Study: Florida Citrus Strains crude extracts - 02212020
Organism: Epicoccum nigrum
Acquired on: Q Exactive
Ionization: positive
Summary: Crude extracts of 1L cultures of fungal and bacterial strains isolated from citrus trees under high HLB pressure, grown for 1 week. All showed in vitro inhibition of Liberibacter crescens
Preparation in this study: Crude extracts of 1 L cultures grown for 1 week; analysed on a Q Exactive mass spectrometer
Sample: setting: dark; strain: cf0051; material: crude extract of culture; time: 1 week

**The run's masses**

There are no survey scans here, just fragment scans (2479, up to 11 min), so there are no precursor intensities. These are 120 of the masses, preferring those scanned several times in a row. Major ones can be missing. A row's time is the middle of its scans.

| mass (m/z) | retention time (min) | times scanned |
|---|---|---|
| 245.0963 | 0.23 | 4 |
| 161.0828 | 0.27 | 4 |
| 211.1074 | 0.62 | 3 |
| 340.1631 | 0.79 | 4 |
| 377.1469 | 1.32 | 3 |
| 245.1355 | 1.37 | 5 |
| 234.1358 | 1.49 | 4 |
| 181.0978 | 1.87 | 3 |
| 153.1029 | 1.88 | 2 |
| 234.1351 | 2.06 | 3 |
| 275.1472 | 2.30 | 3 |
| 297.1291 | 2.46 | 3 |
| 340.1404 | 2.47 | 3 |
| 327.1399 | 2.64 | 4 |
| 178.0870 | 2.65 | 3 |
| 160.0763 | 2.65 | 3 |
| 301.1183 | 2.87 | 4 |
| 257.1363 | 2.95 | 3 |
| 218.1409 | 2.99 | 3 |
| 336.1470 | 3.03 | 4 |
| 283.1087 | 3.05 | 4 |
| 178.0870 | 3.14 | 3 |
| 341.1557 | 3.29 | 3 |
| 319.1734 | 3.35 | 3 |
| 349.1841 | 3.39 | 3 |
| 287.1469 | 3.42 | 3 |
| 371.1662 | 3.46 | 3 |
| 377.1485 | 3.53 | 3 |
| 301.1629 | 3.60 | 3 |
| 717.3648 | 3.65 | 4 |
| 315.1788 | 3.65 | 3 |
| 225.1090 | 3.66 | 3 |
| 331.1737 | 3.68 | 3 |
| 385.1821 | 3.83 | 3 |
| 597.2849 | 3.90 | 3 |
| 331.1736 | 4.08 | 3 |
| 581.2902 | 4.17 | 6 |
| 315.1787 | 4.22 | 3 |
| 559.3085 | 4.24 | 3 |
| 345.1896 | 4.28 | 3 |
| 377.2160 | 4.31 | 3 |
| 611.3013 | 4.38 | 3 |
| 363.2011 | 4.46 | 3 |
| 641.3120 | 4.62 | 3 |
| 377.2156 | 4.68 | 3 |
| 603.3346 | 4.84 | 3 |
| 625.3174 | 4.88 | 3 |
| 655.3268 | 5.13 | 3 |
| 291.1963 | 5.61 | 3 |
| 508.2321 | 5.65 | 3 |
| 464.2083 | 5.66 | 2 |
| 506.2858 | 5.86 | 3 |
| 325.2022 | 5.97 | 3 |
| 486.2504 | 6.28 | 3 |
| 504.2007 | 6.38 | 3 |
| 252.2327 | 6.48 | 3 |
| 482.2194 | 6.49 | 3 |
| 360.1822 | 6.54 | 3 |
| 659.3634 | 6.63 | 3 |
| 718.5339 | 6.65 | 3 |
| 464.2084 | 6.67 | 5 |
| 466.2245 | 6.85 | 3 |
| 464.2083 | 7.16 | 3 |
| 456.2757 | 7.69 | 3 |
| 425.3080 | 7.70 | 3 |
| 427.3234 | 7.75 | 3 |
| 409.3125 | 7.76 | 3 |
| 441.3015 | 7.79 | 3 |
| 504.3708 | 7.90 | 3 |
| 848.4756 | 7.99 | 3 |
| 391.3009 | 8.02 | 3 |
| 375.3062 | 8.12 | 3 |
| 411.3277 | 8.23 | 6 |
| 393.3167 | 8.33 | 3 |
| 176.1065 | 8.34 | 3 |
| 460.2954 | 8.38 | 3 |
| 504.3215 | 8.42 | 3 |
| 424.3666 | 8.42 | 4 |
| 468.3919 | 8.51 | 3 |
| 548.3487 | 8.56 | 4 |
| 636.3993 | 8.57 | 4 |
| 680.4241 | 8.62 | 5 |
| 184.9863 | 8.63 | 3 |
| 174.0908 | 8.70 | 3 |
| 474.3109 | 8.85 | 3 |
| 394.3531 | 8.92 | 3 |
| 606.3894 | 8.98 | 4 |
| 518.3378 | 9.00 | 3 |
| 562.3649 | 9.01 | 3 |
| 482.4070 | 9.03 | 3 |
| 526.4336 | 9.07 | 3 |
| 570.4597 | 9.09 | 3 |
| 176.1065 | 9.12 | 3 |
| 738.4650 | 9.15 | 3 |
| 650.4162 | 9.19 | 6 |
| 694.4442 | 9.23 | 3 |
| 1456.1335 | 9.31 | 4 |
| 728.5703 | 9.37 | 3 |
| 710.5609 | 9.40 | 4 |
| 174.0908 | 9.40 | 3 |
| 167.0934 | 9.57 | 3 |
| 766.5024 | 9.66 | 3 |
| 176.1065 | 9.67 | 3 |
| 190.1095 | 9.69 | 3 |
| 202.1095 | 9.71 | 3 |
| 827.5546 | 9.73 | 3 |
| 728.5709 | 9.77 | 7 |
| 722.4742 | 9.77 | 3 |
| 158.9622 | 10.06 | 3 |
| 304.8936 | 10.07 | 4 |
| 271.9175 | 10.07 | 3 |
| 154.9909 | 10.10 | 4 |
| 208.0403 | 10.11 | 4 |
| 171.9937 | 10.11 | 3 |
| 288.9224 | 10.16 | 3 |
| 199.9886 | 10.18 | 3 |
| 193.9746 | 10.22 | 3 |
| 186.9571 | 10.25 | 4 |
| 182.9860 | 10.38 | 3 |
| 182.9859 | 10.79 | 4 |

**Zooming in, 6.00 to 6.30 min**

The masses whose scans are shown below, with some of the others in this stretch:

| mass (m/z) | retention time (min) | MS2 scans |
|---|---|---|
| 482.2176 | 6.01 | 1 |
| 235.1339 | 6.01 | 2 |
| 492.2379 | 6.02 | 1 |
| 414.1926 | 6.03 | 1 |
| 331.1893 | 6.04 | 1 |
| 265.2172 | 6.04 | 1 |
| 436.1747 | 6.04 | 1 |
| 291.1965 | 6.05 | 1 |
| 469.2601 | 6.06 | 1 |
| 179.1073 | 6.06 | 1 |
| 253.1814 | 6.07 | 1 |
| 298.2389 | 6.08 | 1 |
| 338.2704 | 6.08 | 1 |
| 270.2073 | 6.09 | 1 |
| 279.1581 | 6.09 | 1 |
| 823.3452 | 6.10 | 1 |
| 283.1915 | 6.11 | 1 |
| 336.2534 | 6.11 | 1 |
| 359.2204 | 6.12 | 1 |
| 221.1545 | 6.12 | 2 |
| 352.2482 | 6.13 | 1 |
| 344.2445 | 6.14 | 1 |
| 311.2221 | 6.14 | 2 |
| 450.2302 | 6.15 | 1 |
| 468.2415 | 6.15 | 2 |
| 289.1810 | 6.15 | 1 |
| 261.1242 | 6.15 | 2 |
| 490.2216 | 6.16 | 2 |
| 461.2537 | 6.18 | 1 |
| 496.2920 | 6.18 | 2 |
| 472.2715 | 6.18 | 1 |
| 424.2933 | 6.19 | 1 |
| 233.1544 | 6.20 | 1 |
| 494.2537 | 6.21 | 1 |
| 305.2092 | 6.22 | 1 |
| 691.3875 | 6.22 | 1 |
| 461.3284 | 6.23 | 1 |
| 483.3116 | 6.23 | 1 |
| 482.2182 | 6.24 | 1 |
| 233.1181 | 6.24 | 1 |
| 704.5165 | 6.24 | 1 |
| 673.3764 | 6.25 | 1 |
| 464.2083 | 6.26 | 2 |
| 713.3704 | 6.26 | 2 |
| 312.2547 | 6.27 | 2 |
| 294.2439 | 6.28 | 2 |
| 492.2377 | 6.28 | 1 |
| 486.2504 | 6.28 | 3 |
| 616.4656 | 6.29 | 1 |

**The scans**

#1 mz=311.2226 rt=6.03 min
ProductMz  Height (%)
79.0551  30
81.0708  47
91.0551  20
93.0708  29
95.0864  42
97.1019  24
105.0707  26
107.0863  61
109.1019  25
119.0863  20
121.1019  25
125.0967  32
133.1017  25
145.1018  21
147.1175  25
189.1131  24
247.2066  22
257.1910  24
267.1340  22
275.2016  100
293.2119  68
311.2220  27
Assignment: Ion formula C18H31O4+; adduct and structure open. (p = 1.00).
Fragment ions:
- 311.2220 = C18H31O4+ (precursor)
- 293.2119 = C18H29O3+ (loss of H2O)
- 275.2016 = C18H27O2+ (loss of 2 H2O)
- 257.1910 = C18H25O+ (loss of 3 H2O)
- 247.2066 = C17H27O+ (loss of CH2O2 + H2O)
- 189.1131 = C9H17O4+ (loss of C9H14)
- 147.1175 = C11H15+ (loss of C7H16O4)
- 145.1018 = C11H13+
- 133.1017 = C10H13+ (loss of C8H18O4)
- 125.0967 = C8H13O+ (loss of C10H18O3)
- 121.1019 = C9H13+ (loss of C9H18O4)
- 119.0863 = C9H11+ (loss of C9H20O4)
- 109.1019 = C8H13+
- 107.0863 = C8H11+
- 105.0707 = C8H9+
- 97.1019 = C7H13+
- 95.0864 = C7H11+
- 93.0708 = C7H9+
- 91.0551 = C7H7+
- 81.0708 = C6H9+
- 79.0551 = C6H7+

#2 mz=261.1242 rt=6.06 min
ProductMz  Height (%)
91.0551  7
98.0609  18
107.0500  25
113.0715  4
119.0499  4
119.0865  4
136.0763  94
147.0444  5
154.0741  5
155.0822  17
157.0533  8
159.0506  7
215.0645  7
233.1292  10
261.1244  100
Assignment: C14H16N2O3, [M+H]+: cyclo(tyrosyl-prolyl) or an isomer (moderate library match). O=C1NC(Cc2ccc(O)cc2)C(=O)N2CCCC12.
Fragment ions:
- 261.1244 = C14H17N2O3+ (precursor)
- 233.1292 = C13H17N2O2+ (loss of CO)
- 155.0822 = C7H11N2O2+ (loss of C7H6O)
- 147.0444 = C9H7O2+ (loss of C5H10N2O)
- 136.0763 = C8H10NO+ (loss of C6H7NO2)
- 119.0499 = C8H7O+ (loss of C6H10N2O2)
- 113.0715 = C5H9N2O+ (loss of C9H8O2)
- 107.0500 = C7H7O+ (loss of C7H10N2O2)
- 98.0609 = C5H8NO+ (loss of C9H9NO2)

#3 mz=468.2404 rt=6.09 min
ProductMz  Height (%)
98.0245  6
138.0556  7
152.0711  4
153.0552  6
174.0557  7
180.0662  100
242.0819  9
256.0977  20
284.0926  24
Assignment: Ion formula probably C27H34NO6+. This scan alone may not settle the call. (p = 0.75).
Fragment ions:
- 284.0926 = C16H14NO4+ (loss of C11H20O2)
- 256.0977 = C15H14NO3+
- 242.0819 = C14H12NO3+
- 180.0662 = C9H10NO3+
- 174.0557 = C10H8NO2+
- 153.0552 = C8H9O3+
- 152.0711 = C8H10NO2+
- 138.0556 = C7H8NO2+
- 98.0245 = C4H4NO2+

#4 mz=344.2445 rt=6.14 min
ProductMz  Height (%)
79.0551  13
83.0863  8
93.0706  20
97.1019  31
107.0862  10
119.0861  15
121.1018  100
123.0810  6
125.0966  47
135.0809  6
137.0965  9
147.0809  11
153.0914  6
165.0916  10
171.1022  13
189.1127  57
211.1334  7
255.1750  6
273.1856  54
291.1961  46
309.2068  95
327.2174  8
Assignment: Ion formula C18H34NO5+; adduct and structure open. (p = 1.00).
Fragment ions:
- 327.2174 = C18H31O5+ (loss of NH3)
- 309.2068 = C18H29O4+ (loss of H2O + NH3)
- 291.1961 = C18H27O3+ (loss of 2 H2O + NH3)
- 273.1856 = C18H25O2+
- 255.1750 = C18H23O+
- 211.1334 = C12H19O3+ (loss of C6H15NO2)
- 189.1127 = C9H17O4+ (loss of C9H17NO)
- 171.1022 = C9H15O3+ (loss of C9H19NO2)
- 165.0916 = C10H13O2+
- 153.0914 = C9H13O2+ (loss of C9H21NO3)
- 147.0809 = C10H11O+
- 137.0965 = C9H13O+
- 135.0809 = C9H11O+
- 125.0966 = C8H13O+
- 123.0810 = C8H11O+
- 121.1018 = C9H13+
- 119.0861 = C9H11+
- 107.0862 = C8H11+
- 97.1019 = C7H13+
- 93.0706 = C7H9+
- 83.0863 = C6H11+
- 79.0551 = C6H7+

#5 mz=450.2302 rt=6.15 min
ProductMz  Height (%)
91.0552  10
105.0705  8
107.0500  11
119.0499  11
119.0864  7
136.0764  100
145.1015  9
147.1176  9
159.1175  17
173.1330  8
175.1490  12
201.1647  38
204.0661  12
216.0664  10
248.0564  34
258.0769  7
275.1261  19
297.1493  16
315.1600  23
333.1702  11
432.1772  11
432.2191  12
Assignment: Ion formula C27H32NO5+; adduct and structure open. (p = 0.99).
Fragment ions:
- 432.2191 = C27H30NO4+ (loss of H2O)
- 333.1702 = C19H25O5+ (loss of C8H7N)
- 315.1600 = C19H23O4+ (loss of C8H9NO)
- 297.1493 = C19H21O3+ (loss of C8H11NO2)
- 258.0769 = C14H12NO4+ (loss of C13H20O)
- 248.0564 = C12H10NO5+
- 216.0664 = C12H10NO3+
- 204.0661 = C11H10NO3+
- 201.1647 = C15H21+
- 175.1490 = C13H19+
- 173.1330 = C13H17+
- 159.1175 = C12H15+
- 147.1176 = C11H15+
- 145.1015 = C11H13+
- 136.0764 = C8H10NO+
- 119.0864 = C9H11+
- 119.0499 = C8H7O+
- 107.0500 = C7H7O+
- 105.0705 = C8H9+
- 91.0552 = C7H7+

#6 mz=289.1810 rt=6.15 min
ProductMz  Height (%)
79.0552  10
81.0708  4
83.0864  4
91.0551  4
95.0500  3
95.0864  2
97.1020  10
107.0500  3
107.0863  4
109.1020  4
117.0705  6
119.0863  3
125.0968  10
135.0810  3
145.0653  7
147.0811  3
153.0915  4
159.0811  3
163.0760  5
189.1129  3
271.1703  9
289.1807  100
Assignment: Level 3: related to FA 18:4;O, with -H4 (-4.0313 Da). Ion C18H25O3+, neutral C18H24O3. The formula is firmer than the structure.
Fragment ions:
- 289.1807 = C18H25O3+ (precursor)
- 271.1703 = C18H23O2+ (loss of H2O)
- 159.0811 = C11H11O+ (loss of C7H14O2)
- 147.0811 = C10H11O+ (loss of C8H14O2)
- 145.0653 = C10H9O+ (loss of C8H16O2)
- 135.0810 = C9H11O+ (loss of C9H14O2)
- 125.0968 = C8H13O+ (loss of C10H12O2)
- 119.0863 = C9H11+ (loss of C9H14O3)
- 117.0705 = C9H9+ (loss of C9H16O3)
- 109.1020 = C8H13+ (loss of C10H12O3)
- 107.0863 = C8H11+ (loss of C10H14O3)
- 107.0500 = C7H7O+ (loss of C11H18O2)
- 97.1020 = C7H13+ (loss of C11H12O3)
- 95.0864 = C7H11+ (loss of C11H14O3)
- 95.0500 = C6H7O+ (loss of C12H18O2)
- 91.0551 = C7H7+ (loss of C11H18O3)
- 83.0864 = C6H11+
- 81.0708 = C6H9+
- 79.0552 = C6H7+

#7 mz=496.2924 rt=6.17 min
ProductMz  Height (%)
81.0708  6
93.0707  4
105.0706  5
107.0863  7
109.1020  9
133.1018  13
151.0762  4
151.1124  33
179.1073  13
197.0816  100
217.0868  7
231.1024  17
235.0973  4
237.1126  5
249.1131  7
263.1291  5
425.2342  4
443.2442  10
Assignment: Ion C26H42NO8+, likely [M+NH4]+ of C26H38O8; structure open. (p = 0.99).
Fragment ions:
- 443.2442 = C26H35O6+ (loss of 2 H2O + NH3)
- 425.2342 = C26H33O5+
- 263.1291 = C15H19O4+
- 249.1131 = C14H17O4+
- 237.1126 = C13H17O4+
- 235.0973 = C13H15O4+
- 231.1024 = C14H15O3+
- 217.0868 = C13H13O3+
- 197.0816 = C10H13O4+
- 179.1073 = C11H15O2+
- 151.1124 = C10H15O+
- 151.0762 = C9H11O2+
- 133.1018 = C10H13+
- 109.1020 = C8H13+
- 107.0863 = C8H11+
- 105.0706 = C8H9+
- 93.0707 = C7H9+
- 81.0708 = C6H9+

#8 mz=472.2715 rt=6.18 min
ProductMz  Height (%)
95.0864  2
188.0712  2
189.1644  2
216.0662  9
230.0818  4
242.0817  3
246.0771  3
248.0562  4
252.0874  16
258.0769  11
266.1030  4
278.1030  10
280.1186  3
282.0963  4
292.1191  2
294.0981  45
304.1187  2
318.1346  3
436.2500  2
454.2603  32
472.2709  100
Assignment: Ion formula C27H38NO6+; adduct and structure open. (p = 0.99).
Fragment ions:
- 472.2709 = C27H38NO6+ (precursor)
- 454.2603 = C27H36NO5+ (loss of H2O)
- 436.2500 = C27H34NO4+ (loss of 2 H2O)
- 318.1346 = C17H20NO5+ (loss of C10H18O)
- 304.1187 = C16H18NO5+ (loss of C11H20O)
- 294.0981 = C14H16NO6+ (loss of C13H22)
- 292.1191 = C15H18NO5+ (loss of C12H20O)
- 280.1186 = C14H18NO5+ (loss of C13H20O)
- 278.1030 = C14H16NO5+ (loss of C13H22O)
- 266.1030 = C13H16NO5+
- 258.0769 = C14H12NO4+
- 252.0874 = C12H14NO5+
- 248.0562 = C12H10NO5+
- 246.0771 = C13H12NO4+
- 242.0817 = C14H12NO3+
- 230.0818 = C13H12NO3+
- 216.0662 = C12H10NO3+
- 189.1644 = C14H21+
- 188.0712 = C11H10NO2+
- 95.0864 = C7H11+

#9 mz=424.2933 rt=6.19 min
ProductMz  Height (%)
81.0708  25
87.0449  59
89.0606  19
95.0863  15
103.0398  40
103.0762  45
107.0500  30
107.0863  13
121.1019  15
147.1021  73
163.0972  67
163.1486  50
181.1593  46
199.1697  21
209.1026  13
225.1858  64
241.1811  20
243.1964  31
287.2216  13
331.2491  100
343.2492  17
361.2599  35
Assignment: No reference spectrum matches. Candidate ion formulas, none certain: C20H42NO8+, score 0.15. By mass alone: 163.1486 C12H19+, 147.1021 C7H15O3+, 121.1019 C9H13+, 107.0863 C8H11+, 107.0500 C7H7O+, 103.0762 C5H11O2+, 103.0398 C4H7O3+, 95.0863 C7H11+, 89.0606 C4H9O2+, 87.0449 C4H7O2+, 81.0708 C6H9+. Possible markers: 89.0606 (polyethylene glycol unit).

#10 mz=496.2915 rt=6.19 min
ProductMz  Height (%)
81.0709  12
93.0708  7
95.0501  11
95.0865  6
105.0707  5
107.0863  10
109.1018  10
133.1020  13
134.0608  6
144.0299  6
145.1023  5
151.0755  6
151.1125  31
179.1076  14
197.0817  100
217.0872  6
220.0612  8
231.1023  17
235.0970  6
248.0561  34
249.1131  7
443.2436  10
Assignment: Ion formula C26H42NO8+; adduct and structure open. (p = 1.00).
Fragment ions:
- 443.2436 = C26H35O6+ (loss of 2 H2O + NH3)
- 249.1131 = C14H17O4+
- 248.0561 = C12H10NO5+
- 235.0970 = C13H15O4+
- 231.1023 = C14H15O3+
- 220.0612 = C11H10NO4+
- 217.0872 = C13H13O3+
- 197.0817 = C10H13O4+
- 179.1076 = C11H15O2+
- 151.1125 = C10H15O+
- 151.0755 = C9H11O2+
- 145.1023 = C11H13+
- 133.1020 = C10H13+
- 109.1018 = C8H13+
- 107.0863 = C8H11+
- 105.0707 = C8H9+
- 95.0865 = C7H11+
- 95.0501 = C6H7O+
- 93.0708 = C7H9+
- 81.0709 = C6H9+

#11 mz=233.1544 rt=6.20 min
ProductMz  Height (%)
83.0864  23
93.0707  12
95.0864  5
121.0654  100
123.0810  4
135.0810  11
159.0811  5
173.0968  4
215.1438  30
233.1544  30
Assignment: Ion formula C15H21O2+; adduct and structure open. (p = 1.00).
Fragment ions:
- 233.1544 = C15H21O2+ (precursor)
- 215.1438 = C15H19O+ (loss of H2O)
- 173.0968 = C12H13O+ (loss of C3H8O)
- 159.0811 = C11H11O+ (loss of C4H10O)
- 135.0810 = C9H11O+ (loss of C6H10O)
- 123.0810 = C8H11O+ (loss of C7H10O)
- 121.0654 = C8H9O+ (loss of C7H12O)
- 95.0864 = C7H11+ (loss of C8H10O2)
- 93.0707 = C7H9+ (loss of C8H12O2)
- 83.0864 = C6H11+ (loss of C9H10O2)

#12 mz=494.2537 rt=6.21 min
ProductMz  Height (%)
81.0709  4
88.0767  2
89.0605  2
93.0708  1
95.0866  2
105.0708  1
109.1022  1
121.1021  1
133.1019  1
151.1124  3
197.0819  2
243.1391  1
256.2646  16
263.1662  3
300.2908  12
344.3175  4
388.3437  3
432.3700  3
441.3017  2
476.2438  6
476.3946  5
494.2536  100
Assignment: Ion formula C27H37NNaO6+; adduct and structure open. This ion alone may not settle the call.

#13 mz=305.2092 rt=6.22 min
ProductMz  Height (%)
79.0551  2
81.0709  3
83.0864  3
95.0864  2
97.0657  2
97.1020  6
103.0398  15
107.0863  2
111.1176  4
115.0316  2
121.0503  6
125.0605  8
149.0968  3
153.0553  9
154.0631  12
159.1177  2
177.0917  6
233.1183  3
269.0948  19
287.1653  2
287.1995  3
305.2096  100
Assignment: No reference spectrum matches. Formula: undetermined. Mass differences fit H2O to 287.1995. By mass alone: 125.0605 C7H9O2+, 121.0503 C4H9O4+, 111.1176 C8H15+, 107.0863 C8H11+, 103.0398 C4H7O3+, 97.1020 C7H13+, 97.0657 C6H9O+, 95.0864 C7H11+, 83.0864 C6H11+, 81.0709 C6H9+, 79.0551 C6H7+.

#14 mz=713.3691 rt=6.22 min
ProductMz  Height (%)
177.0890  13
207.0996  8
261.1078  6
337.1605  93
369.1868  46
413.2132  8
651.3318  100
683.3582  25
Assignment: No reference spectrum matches. Formula: undetermined. Mass differences fit CH2O to 683.3582.

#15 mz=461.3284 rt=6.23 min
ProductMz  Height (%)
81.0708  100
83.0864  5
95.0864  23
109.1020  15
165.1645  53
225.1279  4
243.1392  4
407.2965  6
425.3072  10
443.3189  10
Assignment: Ion formula C28H45O5+; adduct and structure open. (p = 0.97).
Fragment ions:
- 443.3189 = C28H43O4+ (loss of H2O)
- 425.3072 = C28H41O3+ (loss of 2 H2O)
- 407.2965 = C28H39O2+ (loss of 3 H2O)
- 243.1392 = C16H19O2+
- 225.1279 = C16H17O+
- 165.1645 = C12H21+
- 109.1020 = C8H13+
- 95.0864 = C7H11+
- 83.0864 = C6H11+
- 81.0708 = C6H9+

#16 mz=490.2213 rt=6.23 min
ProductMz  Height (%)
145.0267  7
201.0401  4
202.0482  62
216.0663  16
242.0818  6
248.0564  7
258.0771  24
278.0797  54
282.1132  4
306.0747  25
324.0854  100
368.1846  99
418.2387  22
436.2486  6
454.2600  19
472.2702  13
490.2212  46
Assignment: Ion formula probably C27H33NNaO6+. This ion alone may not settle the call. (p = 0.60).
Fragment ions:
- 490.2212 = C27H33NNaO6+ (precursor)
- 368.1846 = C20H27NNaO4+ (loss of C7H6O2)
- 324.0854 = C16H15NNaO5+ (loss of C11H18O)
- 306.0747 = C16H13NNaO4+ (loss of C11H20O2)
- 282.1132 = C17H16NO3+
- 278.0797 = C15H13NNaO3+
- 258.0771 = C14H12NO4+
- 248.0564 = C12H10NO5+
- 242.0818 = C14H12NO3+
- 216.0663 = C12H10NO3+
- 202.0482 = C9H9NNaO3+
- 201.0401 = C8H9O6+
- 145.0267 = C7H6NaO2+

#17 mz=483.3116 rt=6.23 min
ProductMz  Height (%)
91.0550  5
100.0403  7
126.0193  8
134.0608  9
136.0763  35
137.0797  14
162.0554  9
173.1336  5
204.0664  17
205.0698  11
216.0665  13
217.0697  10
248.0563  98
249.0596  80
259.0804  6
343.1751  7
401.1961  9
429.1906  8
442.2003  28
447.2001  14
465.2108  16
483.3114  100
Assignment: Ion formula C28H44NaO5+; adduct and structure open. This ion alone may not settle the call. Some main peaks are unassigned, so the spectrum may be mixed.

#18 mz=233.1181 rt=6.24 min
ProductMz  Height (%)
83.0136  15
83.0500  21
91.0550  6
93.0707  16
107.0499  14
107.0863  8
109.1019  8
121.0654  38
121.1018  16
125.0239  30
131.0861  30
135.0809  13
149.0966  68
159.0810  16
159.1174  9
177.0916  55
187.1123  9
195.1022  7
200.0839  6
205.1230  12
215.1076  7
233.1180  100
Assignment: Ion formula C14H17O3+; adduct and structure open. (p = 1.00).
Fragment ions:
- 233.1180 = C14H17O3+ (precursor)
- 215.1076 = C14H15O2+ (loss of H2O)
- 205.1230 = C13H17O2+ (loss of CO)
- 195.1022 = C11H15O3+ (loss of C3H2)
- 187.1123 = C13H15O+ (loss of CH2O2)
- 177.0916 = C11H13O2+ (loss of C3H4O)
- 159.1174 = C12H15+ (loss of C2H2O3)
- 159.0810 = C11H11O+ (loss of C3H6O2)
- 149.0966 = C10H13O+ (loss of C4H4O2)
- 135.0809 = C9H11O+ (loss of C5H6O2)
- 131.0861 = C10H11+ (loss of C4H6O3)
- 125.0239 = C6H5O3+ (loss of C8H12)
- 121.1018 = C9H13+ (loss of C5H4O3)
- 121.0654 = C8H9O+ (loss of C6H8O2)
- 109.1019 = C8H13+ (loss of C6H4O3)
- 107.0863 = C8H11+ (loss of C6H6O3)
- 107.0499 = C7H7O+ (loss of C7H10O2)
- 93.0707 = C7H9+ (loss of C7H8O3)
- 91.0550 = C7H7+ (loss of C7H10O3)
- 83.0500 = C5H7O+ (loss of C9H10O2)
- 83.0136 = C4H3O2+ (loss of C10H14O)

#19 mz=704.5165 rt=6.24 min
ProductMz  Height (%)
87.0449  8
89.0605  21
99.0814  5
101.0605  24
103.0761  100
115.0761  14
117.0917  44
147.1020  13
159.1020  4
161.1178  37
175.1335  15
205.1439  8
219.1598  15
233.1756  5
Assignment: Ion C34H74NO13+, likely [M+NH4]+ of C34H70O13; structure open. (p = 0.73).
Fragment ions:
- 233.1756 = C12H25O4+
- 219.1598 = C11H23O4+
- 205.1439 = C10H21O4+
- 175.1335 = C9H19O3+
- 161.1178 = C8H17O3+
- 159.1020 = C8H15O3+
- 147.1020 = C7H15O3+
- 117.0917 = C6H13O2+
- 115.0761 = C6H11O2+
- 103.0761 = C5H11O2+
- 101.0605 = C5H9O2+
- 99.0814 = C6H11O+
- 89.0605 = C4H9O2+
- 87.0449 = C4H7O2+

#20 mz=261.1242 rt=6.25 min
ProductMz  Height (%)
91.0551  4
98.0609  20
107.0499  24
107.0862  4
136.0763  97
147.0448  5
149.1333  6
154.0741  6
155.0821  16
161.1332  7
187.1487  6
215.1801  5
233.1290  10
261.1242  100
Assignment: [M+H]+ of C14H16N2O3. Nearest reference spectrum cyclo(tyrosyl-prolyl), c1cc(CC2NC(=O)C3CCCN3C2=O)ccc1O; the fit is partial, so an isomer is as likely. Compound class: Carboxylic acids and derivatives.
Fragment ions:
- 261.1242 = C14H17N2O3+ (precursor)
- 233.1290 = C13H17N2O2+ (loss of CO)
- 155.0821 = C7H11N2O2+ (loss of C7H6O)
- 147.0448 = C9H7O2+ (loss of C5H10N2O)
- 136.0763 = C8H10NO+ (loss of C6H7NO2)
- 107.0499 = C7H7O+ (loss of C7H10N2O2)
- 98.0609 = C5H8NO+ (loss of C9H9NO2)

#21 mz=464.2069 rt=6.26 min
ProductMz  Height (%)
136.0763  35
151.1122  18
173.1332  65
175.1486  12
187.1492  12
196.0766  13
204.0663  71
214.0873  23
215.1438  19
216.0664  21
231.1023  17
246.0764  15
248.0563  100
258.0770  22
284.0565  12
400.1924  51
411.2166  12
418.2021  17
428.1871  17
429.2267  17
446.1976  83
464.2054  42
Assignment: Tentatively CC=CC1C(C(=O)c2c(O)c(-c3ccc(O)cc3)c[nH]c2=O)C=C(C)C2CCC(C(=O)O)CC21 or a related isomer (C27H29NO6, [M+H]+). (p = 0.51).
Fragment ions:
- 464.2054 = C27H30NO6+ (precursor)
- 446.1976 = C27H28NO5+ (loss of H2O)
- 428.1871 = C27H26NO4+ (loss of 2 H2O)
- 418.2021 = C26H28NO4+ (loss of CH2O2)
- 400.1924 = C26H26NO3+ (loss of CH2O2 + H2O)
- 284.0565 = C15H10NO5+ (loss of C12H20O)
- 258.0770 = C14H12NO4+
- 248.0563 = C12H10NO5+
- 231.1023 = C14H15O3+
- 216.0664 = C12H10NO3+
- 215.1438 = C15H19O+
- 214.0873 = C13H12NO2+
- 204.0663 = C11H10NO3+
- 196.0766 = C13H10NO+
- 187.1492 = C14H19+
- 175.1486 = C13H19+
- 173.1332 = C13H17+
- 151.1122 = C10H15O+
- 136.0763 = C8H10NO+
Possible structures for C27H29NO6 [M+H]+ (probability):
- CC=CC1C(C(=O)c2c(O)c(-c3ccc(O)cc3)c[nH]c2=O)C=C(C)C2CCC(C(=O)O)CC21: 42%
- not listed: 58%

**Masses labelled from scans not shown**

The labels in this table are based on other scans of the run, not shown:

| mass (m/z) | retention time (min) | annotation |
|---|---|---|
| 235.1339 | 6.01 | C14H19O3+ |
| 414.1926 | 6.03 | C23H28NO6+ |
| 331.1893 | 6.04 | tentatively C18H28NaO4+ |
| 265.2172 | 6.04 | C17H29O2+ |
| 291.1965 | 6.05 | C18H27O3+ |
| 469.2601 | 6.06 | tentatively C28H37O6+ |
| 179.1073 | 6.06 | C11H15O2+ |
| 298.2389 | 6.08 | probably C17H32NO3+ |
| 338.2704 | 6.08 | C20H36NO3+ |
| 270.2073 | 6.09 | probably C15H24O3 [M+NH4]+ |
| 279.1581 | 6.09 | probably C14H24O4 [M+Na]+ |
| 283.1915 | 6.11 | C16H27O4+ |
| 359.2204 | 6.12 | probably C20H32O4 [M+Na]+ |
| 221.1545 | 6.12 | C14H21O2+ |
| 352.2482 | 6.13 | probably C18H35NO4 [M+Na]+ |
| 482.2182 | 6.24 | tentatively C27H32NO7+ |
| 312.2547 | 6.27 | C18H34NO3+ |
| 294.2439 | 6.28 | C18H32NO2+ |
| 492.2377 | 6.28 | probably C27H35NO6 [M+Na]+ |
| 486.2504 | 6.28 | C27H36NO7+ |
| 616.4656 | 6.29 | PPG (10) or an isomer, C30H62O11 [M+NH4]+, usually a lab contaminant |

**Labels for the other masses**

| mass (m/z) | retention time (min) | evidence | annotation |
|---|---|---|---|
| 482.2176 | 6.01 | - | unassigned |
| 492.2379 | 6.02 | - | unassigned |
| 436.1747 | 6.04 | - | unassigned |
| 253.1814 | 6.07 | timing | probably [M+H]+ of the molecule that gives 270.2073 (C15H24O3) |
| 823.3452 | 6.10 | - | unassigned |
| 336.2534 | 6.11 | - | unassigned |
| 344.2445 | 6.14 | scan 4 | C18H34NO5+ |
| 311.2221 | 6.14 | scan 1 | C18H31O4+ |
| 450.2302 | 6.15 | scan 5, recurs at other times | C27H32NO5+ (perhaps background, or a peak's tail) |
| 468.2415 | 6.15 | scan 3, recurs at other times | tentatively C27H34NO6+ (perhaps background, or a peak's tail) |
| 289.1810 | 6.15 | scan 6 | C18H25O3+ |
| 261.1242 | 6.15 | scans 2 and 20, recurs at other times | tentatively cyclo(tyrosyl-prolyl) or an isomer, C14H16N2O3 [M+H]+ (perhaps background, or a peak's tail) |
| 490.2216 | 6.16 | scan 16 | tentatively C27H33NNaO6+ |
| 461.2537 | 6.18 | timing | probably [M+H-H2O]+ of the molecule that gives 496.2920 (C26H38O8) |
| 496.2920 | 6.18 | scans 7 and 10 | probably C26H38O8 [M+NH4]+ |
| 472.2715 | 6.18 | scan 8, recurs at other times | C27H38NO6+ (perhaps background, or a peak's tail) |
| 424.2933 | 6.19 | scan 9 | unassigned |
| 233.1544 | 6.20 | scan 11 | C15H21O2+ |
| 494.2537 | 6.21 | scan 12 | probably C27H37NNaO6+ |
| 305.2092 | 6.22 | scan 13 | unassigned |
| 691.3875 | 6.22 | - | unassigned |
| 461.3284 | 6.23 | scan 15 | C28H45O5+ |
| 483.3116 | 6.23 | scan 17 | probably C28H44NaO5+ (the spectrum may be mixed) |
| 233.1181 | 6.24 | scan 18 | C14H17O3+ |
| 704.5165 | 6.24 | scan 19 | probably C34H70O13 [M+NH4]+ |
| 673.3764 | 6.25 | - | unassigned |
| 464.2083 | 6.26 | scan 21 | tentatively CC=CC1C(C(=O)c2c(O)c(-c3ccc(O)cc3)c[nH]c2=O)C=C(C)C2CCC(C(=O)O)CC21 or an isomer, C27H29NO6 [M+H]+ |
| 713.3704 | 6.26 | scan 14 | unassigned |

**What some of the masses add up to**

- At 6.09 min, 2 masses probably come from one molecule, C15H24O3: 270.2073 [M+NH4]+ and 253.1814 [M+H]+.
- At 6.18 min, 2 masses probably come from one molecule, C26H38O8: 496.2920 [M+NH4]+ and 461.2537 [M+H-H2O]+.